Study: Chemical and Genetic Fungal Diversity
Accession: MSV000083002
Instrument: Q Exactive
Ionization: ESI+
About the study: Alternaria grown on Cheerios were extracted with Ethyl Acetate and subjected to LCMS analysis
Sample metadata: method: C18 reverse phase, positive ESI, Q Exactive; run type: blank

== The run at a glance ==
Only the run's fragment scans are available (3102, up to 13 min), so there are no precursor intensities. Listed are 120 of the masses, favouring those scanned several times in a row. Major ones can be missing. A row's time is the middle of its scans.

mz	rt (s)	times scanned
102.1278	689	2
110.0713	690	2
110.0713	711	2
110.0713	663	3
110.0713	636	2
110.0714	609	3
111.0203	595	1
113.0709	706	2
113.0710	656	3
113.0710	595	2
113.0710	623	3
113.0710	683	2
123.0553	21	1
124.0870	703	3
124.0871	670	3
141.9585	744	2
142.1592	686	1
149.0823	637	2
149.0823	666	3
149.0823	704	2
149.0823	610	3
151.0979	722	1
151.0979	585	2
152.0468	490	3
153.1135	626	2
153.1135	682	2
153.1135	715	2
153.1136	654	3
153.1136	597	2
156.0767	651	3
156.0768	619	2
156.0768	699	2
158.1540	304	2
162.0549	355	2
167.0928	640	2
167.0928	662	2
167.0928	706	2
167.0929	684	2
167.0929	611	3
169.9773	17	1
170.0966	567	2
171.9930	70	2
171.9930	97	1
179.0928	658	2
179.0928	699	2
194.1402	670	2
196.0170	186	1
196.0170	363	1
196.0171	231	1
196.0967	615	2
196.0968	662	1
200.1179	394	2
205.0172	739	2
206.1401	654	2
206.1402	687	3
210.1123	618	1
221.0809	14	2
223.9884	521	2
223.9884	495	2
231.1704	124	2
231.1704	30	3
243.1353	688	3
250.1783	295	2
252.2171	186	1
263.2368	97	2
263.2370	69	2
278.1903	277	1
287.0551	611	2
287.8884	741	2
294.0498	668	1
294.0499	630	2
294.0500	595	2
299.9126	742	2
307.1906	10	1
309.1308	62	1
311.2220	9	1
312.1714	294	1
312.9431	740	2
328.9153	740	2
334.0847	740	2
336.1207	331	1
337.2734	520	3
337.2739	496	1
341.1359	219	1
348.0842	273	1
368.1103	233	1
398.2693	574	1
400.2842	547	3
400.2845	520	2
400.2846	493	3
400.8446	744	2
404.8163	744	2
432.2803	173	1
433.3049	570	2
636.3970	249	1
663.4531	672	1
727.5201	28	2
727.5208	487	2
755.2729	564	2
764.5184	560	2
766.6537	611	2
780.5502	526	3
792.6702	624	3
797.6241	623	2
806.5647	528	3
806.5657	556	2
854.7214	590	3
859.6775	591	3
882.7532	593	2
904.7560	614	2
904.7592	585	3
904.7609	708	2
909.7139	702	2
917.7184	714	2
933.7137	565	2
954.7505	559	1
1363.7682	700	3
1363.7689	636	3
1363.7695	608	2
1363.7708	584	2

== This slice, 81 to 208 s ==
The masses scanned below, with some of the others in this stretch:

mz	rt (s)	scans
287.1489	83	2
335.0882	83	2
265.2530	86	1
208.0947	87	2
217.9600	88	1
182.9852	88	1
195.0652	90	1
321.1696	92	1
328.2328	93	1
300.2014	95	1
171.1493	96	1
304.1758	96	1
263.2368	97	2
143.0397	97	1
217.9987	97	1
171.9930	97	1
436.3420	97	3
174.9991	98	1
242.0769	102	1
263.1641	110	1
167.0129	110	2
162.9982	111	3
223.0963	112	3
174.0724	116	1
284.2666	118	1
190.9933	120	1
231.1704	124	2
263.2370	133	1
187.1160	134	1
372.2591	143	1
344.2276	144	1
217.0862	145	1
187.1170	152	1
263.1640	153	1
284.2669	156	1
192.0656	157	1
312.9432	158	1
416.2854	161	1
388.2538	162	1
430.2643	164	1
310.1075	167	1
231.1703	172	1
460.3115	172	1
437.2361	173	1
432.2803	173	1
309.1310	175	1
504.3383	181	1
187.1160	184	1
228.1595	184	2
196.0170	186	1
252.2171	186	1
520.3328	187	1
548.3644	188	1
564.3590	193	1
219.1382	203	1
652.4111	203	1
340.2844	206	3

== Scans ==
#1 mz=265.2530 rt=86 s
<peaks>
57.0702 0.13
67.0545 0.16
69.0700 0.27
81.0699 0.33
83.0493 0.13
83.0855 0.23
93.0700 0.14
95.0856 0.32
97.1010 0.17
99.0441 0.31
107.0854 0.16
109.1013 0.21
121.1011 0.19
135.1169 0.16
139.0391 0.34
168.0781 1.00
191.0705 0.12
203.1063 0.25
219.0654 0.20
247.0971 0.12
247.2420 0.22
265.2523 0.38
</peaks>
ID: Ion formula C18H33O+; adduct and structure open. Confidence 0.99.
Annotated peaks: 265.2523 C18H33O+ (precursor) | 247.2420 C18H31+ loss of H2O | 135.1169 C10H15+ loss of C8H18O | 121.1011 C9H13+ loss of C9H20O | 109.1013 C8H13+ loss of C10H20O | 107.0854 C8H11+ loss of C10H22O | 97.1010 C7H13+ loss of C11H20O | 95.0856 C7H11+ loss of C11H22O | 93.0700 C7H9+ loss of C11H24O | 83.0855 C6H11+ loss of C12H22O | 83.0493 C5H7O+ loss of C13H26 | 81.0699 C6H9+ loss of C12H24O | 69.0700 C5H9+ loss of C13H24O | 67.0545 C5H7+ loss of C13H26O | 57.0702 C4H9+

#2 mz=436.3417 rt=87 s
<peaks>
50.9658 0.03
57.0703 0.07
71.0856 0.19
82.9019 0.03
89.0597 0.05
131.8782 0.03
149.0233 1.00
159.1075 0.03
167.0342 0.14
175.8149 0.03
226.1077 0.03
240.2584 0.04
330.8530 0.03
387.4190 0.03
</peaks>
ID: C26H46NO4+; most likely C26H42O4 as [M+NH4]+. No structure assigned. Confidence 0.91. Class: Benzene and substituted derivatives.
Annotated peaks: 167.0342 C8H7O4+ | 149.0233 C8H5O3+ | 71.0856 C5H11+ | 57.0703 C4H9+
Chance of each structure for C26H42O4 [M+NH4]+: Dinonyl phthalate, CCCCCCCCCOC(=O)c1ccccc1C(=O)OCCCCCCCCC, p=11% | Octyl decyl phthalate, CCCCCCCCCCOC(=O)c1ccccc1C(=O)OCCCCCCCC, p=5% | 1-O-heptyl 2-O-undecyl benzene-1,2-dicarboxylate, CCCCCCCCCCCOC(=O)c1ccccc1C(=O)OCCCCCCC, p=4% | bis(2-ethylheptyl) benzene-1,2-dicarboxylate, CCCCCC(CC)COC(=O)c1ccccc1C(=O)OCC(CC)CCCCC, p=3% | not listed, p=77%

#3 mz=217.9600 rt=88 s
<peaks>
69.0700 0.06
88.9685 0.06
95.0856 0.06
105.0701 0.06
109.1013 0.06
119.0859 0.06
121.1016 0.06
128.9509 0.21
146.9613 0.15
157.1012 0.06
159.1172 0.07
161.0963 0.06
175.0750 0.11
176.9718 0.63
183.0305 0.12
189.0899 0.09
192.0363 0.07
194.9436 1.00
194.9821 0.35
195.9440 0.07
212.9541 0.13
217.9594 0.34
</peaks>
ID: Likely metal adduct ion. Confidence 0.66.

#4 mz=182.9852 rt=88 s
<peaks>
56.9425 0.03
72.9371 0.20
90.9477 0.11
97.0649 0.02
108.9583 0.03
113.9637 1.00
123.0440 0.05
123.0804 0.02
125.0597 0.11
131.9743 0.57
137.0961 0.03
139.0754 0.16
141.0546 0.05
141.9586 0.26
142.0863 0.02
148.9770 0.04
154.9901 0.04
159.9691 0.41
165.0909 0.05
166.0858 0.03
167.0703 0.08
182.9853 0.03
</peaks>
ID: Likely inorganic or metal-containing ion. Confidence 0.80.

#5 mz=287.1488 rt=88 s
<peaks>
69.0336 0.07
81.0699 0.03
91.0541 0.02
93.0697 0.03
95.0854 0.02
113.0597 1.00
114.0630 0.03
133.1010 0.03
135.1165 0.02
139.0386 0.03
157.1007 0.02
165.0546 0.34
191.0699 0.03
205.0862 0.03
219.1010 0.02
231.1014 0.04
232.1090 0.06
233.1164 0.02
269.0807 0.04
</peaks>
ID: Tentatively C=C(C)C(=O)OCCOCCOCCOC(=O)C(=C)C (C14H22O6, [M+H]+). Confidence 0.69. Class: Carboxylic acids and derivatives.
Annotated peaks: 113.0597 C6H9O2+ loss of C8H14O4 | 69.0336 C4H5O+
Chance of each structure for C14H22O6 [M+H]+: C=C(C)C(=O)OCCOCCOCCOC(=O)C(=C)C, p=69% | not listed, p=31%

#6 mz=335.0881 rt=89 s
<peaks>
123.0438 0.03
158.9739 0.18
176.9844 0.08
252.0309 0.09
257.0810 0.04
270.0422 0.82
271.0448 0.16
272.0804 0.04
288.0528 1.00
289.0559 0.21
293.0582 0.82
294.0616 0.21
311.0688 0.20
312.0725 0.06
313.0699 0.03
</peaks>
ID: Likely calcium adduct ion: CaC11H21NO8+. Confidence 0.54.

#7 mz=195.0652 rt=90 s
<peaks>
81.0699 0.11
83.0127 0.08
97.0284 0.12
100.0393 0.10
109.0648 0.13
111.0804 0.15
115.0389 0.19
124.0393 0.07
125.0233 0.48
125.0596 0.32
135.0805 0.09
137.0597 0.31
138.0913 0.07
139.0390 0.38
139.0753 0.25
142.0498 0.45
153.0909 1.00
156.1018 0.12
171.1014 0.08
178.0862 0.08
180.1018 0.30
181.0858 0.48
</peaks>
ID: C10H11O4+; most likely C10H10O4 as [M+H]+. No structure assigned. Some main peaks are unassigned, so the spectrum may be mixed.

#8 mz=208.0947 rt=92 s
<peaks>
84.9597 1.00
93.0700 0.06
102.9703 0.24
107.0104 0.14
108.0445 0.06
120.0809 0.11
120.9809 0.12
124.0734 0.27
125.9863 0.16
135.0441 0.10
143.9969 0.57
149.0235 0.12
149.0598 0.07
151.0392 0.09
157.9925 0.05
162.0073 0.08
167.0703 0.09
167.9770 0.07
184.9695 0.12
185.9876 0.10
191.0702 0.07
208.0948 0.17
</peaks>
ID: Ion formula probably C9H15NNaO3+. Another ion of the same compound would help confirm this. Some main peaks are unassigned, so the spectrum may be mixed.

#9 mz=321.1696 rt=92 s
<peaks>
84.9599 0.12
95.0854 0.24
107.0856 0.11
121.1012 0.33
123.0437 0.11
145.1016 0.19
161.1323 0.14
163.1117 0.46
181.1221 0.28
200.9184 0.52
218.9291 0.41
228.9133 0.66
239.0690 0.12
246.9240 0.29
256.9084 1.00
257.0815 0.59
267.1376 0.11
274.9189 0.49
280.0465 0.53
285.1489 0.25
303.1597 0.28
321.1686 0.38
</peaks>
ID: C18H25O5+; most likely C18H24O5 as [M+H]+. No structure assigned. Some main peaks are unassigned, so the spectrum may be mixed.

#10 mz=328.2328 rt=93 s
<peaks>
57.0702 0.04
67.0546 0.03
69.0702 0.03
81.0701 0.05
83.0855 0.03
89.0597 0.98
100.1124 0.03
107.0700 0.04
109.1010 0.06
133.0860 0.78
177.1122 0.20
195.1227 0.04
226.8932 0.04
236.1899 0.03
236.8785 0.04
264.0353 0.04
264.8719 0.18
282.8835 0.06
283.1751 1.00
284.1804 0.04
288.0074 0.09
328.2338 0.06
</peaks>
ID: Tentatively CCOCCOCCOCCOCCOCCOCCO (C14H30O7, [M+NH4]+). Confidence 0.61. Class: Organooxygen compounds.
Annotated peaks: 328.2338 C14H34NO7+ (precursor) | 283.1751 C12H27O7+ loss of C2H7N | 177.1122 C8H17O4+ | 133.0860 C6H13O3+ | 109.1010 C8H13+ | 89.0597 C4H9O2+ | 81.0701 C6H9+ | 57.0702 C4H9+
Chance of each structure for C14H30O7 [M+NH4]+: CCOCCOCCOCCOCCOCCOCCO, p=61% | not listed, p=39%

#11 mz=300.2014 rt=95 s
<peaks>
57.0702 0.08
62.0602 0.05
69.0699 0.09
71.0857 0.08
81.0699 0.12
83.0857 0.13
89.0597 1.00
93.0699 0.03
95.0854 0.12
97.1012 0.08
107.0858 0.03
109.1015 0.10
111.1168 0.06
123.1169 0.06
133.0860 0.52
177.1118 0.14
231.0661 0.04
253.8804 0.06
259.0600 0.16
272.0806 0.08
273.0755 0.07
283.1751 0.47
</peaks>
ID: Ion formula probably C12H30NO7+. Confidence 0.66.
Annotated peaks: 283.1751 C12H27O7+ loss of NH3 | 133.0860 C6H13O3+ | 123.1169 C9H15+ | 111.1168 C8H15+ | 109.1015 C8H13+ | 97.1012 C7H13+ | 95.0854 C7H11+ | 89.0597 C4H9O2+ | 83.0857 C6H11+ | 81.0699 C6H9+ | 71.0857 C5H11+ | 69.0699 C5H9+ | 57.0702 C4H9+
Chance of each structure for C12H26O7 [M+NH4]+: Hexaethylene glycol, OCCOCCOCCOCCOCCOCCO, p=36% | not listed, p=64%

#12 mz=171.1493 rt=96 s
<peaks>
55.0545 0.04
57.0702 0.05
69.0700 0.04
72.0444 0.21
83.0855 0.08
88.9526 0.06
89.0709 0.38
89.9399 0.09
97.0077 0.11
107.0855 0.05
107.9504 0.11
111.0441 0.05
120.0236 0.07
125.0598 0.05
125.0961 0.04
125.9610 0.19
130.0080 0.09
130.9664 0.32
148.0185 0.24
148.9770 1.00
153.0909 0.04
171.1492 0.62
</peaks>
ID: Ion formula C9H19N2O+; adduct and structure open. This scan alone may not settle the call. Some main peaks are unassigned, so the spectrum may be mixed.

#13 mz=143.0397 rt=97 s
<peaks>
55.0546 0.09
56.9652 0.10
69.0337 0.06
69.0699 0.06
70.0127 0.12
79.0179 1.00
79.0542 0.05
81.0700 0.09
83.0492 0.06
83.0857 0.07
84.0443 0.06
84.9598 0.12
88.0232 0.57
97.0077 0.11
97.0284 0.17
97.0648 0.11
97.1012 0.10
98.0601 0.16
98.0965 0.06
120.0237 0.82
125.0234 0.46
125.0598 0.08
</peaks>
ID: Low-mass fragments fit 98.0601 C5H8NO+, 97.0648 C6H9O+, 84.0443 C4H6NO+, 83.0492 C5H7O+, 81.0700 C6H9+, 79.0542 C6H7+, 69.0699 C5H9+, 69.0337 C4H5O+.

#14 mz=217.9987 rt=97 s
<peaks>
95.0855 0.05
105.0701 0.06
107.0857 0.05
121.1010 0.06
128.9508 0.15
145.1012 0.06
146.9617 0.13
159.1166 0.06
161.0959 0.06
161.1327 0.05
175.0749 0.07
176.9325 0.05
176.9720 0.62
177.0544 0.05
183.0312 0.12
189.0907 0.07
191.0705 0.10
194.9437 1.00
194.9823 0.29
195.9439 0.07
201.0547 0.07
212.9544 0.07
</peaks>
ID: Likely iron adduct ion: FeC5H10N2O4+. Confidence 0.85.

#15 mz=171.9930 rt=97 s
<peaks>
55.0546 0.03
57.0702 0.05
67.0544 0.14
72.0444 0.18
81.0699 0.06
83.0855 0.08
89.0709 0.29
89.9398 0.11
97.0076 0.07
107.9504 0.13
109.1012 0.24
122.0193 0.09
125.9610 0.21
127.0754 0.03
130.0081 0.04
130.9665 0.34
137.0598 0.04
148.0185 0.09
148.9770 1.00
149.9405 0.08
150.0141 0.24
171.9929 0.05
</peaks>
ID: Likely inorganic or metal-containing ion. Confidence 0.80.

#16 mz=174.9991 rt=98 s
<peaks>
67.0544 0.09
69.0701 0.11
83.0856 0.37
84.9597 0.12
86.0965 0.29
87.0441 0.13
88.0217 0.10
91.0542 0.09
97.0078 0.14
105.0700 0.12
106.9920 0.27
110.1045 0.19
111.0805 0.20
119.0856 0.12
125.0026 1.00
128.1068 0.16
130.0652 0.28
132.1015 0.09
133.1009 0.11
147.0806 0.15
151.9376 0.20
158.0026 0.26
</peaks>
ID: Not annotated.

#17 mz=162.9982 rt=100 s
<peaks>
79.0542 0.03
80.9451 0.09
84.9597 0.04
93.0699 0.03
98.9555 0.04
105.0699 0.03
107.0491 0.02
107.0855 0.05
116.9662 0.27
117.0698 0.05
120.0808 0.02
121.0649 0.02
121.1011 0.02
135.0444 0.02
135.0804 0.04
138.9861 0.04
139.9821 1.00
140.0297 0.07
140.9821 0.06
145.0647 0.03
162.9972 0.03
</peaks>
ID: Likely inorganic or metal-containing ion. This scan alone may not settle the call. Confidence 0.78.

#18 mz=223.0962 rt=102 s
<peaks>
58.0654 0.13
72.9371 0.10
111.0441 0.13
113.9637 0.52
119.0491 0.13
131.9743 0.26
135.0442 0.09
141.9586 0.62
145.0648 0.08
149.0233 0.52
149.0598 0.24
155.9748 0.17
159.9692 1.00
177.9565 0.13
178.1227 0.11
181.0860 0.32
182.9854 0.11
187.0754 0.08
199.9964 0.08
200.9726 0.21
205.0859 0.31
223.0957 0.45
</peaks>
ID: C12H15O4+; most likely C12H14O4 as [M+H]+. No structure assigned. Some main peaks are unassigned, so the spectrum may be mixed.

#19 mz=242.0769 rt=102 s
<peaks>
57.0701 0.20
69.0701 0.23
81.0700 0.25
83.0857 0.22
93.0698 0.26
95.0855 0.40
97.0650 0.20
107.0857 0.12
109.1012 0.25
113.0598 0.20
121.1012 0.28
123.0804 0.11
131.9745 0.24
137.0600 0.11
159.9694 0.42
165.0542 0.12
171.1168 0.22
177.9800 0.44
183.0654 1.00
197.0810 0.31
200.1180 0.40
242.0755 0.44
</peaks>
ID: Low-mass fragments fit 123.0804 C8H11O+, 113.0598 C6H9O2+, 97.0650 C6H9O+, 95.0855 C7H11+, 93.0698 C7H9+, 83.0857 C6H11+, 81.0700 C6H9+, 57.0701 C4H9+.

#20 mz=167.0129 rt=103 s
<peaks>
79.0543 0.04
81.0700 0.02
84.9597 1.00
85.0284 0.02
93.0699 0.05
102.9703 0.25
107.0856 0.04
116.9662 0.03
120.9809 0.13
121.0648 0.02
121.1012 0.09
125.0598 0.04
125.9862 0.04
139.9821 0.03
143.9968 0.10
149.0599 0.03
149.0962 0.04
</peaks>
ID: Likely inorganic or metal-containing ion. Confidence 0.80.

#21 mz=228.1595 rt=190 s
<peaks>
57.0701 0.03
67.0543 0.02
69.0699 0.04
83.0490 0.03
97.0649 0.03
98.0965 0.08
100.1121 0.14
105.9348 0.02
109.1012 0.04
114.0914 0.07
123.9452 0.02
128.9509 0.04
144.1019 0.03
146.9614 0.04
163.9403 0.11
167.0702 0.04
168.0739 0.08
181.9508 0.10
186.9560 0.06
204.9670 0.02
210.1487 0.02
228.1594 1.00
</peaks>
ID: Ion formula probably C12H22NO3+. Confidence 0.54.
Annotated peaks: 228.1594 C12H22NO3+ (precursor) | 210.1487 C12H20NO2+ loss of H2O | 144.1019 C7H14NO2+ loss of C5H8O | 114.0914 C6H12NO+ loss of C6H10O2 | 109.1012 C8H13+ loss of C4H9NO3 | 100.1121 C6H14N+ loss of C6H8O3 | 98.0965 C6H12N+ loss of C6H10O3 | 97.0649 C6H9O+ loss of C6H13NO2 | 83.0490 C5H7O+ loss of C7H15NO2 | 69.0699 C5H9+ loss of C7H13NO3 | 67.0543 C5H7+ loss of C7H15NO3 | 57.0701 C4H9+ loss of C8H13NO3
Chance of each structure for C12H21NO3 [M+H]+: 3-butan-2-yl-4-methyl-6-propan-2-ylmorpholine-2,5-dione, CCC(C)C1C(=O)OC(C(C)C)C(=O)N1C, p=13% | CC(C)CC1C(=O)OC(C(C)C)C(=O)N1C, p=4% | not listed, p=83%

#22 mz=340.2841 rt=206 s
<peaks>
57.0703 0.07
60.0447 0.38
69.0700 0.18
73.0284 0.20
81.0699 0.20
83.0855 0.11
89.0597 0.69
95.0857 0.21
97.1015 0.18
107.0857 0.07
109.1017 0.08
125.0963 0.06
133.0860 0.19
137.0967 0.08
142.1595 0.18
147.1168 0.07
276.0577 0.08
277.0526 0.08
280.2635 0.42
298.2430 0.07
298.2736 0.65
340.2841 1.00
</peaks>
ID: Ion formula probably C20H38NO3+. This scan alone may not settle the call. Confidence 0.87.
Annotated peaks: 340.2841 C20H38NO3+ (precursor) | 298.2736 C18H36NO2+ loss of C2H2O | 280.2635 C18H34NO+ loss of C2H4O2 | 147.1168 C11H15+ | 142.1595 C9H20N+ loss of C11H18O3 | 137.0967 C9H13O+ | 125.0963 C8H13O+ | 109.1017 C8H13+ | 107.0857 C8H11+ | 97.1015 C7H13+ | 95.0857 C7H11+ | 83.0855 C6H11+ | 81.0699 C6H9+ | 73.0284 C3H5O2+ | 69.0700 C5H9+ | 60.0447 C2H6NO+ | 57.0703 C4H9+

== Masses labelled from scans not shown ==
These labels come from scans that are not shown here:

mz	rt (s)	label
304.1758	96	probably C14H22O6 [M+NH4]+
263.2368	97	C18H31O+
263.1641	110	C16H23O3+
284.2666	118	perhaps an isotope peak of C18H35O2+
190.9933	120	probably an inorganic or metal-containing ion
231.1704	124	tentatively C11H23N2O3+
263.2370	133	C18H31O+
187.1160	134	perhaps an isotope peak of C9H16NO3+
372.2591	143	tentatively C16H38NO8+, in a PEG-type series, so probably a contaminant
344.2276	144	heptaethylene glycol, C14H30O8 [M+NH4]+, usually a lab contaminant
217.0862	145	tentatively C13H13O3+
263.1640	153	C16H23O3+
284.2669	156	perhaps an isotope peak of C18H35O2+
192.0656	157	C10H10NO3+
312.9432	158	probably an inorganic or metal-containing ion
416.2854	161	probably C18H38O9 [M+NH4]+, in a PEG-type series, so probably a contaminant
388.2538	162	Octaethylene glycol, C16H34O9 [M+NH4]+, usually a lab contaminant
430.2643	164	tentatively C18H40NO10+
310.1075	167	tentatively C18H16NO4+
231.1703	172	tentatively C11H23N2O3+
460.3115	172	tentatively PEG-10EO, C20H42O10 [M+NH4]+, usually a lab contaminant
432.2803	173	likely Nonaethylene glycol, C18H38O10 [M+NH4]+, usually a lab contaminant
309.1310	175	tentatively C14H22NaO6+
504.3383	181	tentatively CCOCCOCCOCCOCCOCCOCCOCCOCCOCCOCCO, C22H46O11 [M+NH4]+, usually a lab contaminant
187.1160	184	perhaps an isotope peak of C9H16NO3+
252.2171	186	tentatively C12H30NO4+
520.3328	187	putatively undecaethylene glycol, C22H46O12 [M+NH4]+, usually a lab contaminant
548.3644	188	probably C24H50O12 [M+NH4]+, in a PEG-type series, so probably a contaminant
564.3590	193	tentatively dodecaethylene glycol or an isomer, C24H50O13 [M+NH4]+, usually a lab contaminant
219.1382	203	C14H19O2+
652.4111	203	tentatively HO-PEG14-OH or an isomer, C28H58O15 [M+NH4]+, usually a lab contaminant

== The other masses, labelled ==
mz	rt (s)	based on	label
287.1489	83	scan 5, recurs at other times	tentatively C=C(C)C(=O)OCCOCCOCCOC(=O)C(=C)C, C14H22O6 [M+H]+, usually a lab contaminant (perhaps background, or a peak's tail)
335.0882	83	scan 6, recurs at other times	probably a calcium adduct ion (perhaps background, or a peak's tail)
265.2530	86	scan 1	C18H33O+
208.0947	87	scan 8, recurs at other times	tentatively C9H15NNaO3+ (the spectrum may be mixed) (perhaps background, or a peak's tail)
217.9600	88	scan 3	probably a metal adduct ion
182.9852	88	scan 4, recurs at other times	probably an inorganic or metal-containing ion (perhaps background, or a peak's tail)
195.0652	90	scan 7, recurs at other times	probably C10H10O4 [M+H]+ (the spectrum may be mixed) (perhaps background, or a peak's tail)
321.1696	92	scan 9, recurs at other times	probably C18H24O5 [M+H]+ (the spectrum may be mixed) (perhaps background, or a peak's tail)
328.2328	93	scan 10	tentatively CCOCCOCCOCCOCCOCCOCCO, C14H30O7 [M+NH4]+, usually a lab contaminant
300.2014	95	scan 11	tentatively C12H30NO7+
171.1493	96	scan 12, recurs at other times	probably C9H19N2O+ (the spectrum may be mixed) (perhaps background, or a peak's tail)
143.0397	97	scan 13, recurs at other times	not assigned (perhaps background, or a peak's tail)
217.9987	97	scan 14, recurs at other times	probably an iron adduct ion (perhaps background, or a peak's tail)
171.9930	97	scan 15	probably an inorganic or metal-containing ion
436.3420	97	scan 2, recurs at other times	probably C26H42O4 [M+NH4]+ (perhaps background, or a peak's tail)
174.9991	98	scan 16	not assigned
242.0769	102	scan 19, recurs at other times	not assigned (perhaps background, or a peak's tail)
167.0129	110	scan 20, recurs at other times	probably an inorganic or metal-containing ion (perhaps background, or a peak's tail)
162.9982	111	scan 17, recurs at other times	probably an inorganic or metal-containing ion (perhaps background, or a peak's tail)
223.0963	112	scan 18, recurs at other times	probably C12H14O4 [M+H]+ (the spectrum may be mixed) (perhaps background, or a peak's tail)
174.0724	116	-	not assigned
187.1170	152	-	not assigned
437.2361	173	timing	probably [M+Na]+ of the molecule that gives 432.2803 (likely Nonaethylene glycol), usually a lab contaminant
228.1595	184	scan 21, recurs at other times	tentatively C12H22NO3+ (perhaps background, or a peak's tail)
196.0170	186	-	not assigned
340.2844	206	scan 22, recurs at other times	tentatively C20H38NO3+ (perhaps background, or a peak's tail)

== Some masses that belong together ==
- At 173 s, 2 masses probably come from one molecule, likely Nonaethylene glycol (C18H38O10), usually a lab contaminant: 432.2803 [M+NH4]+ and 437.2361 [M+Na]+.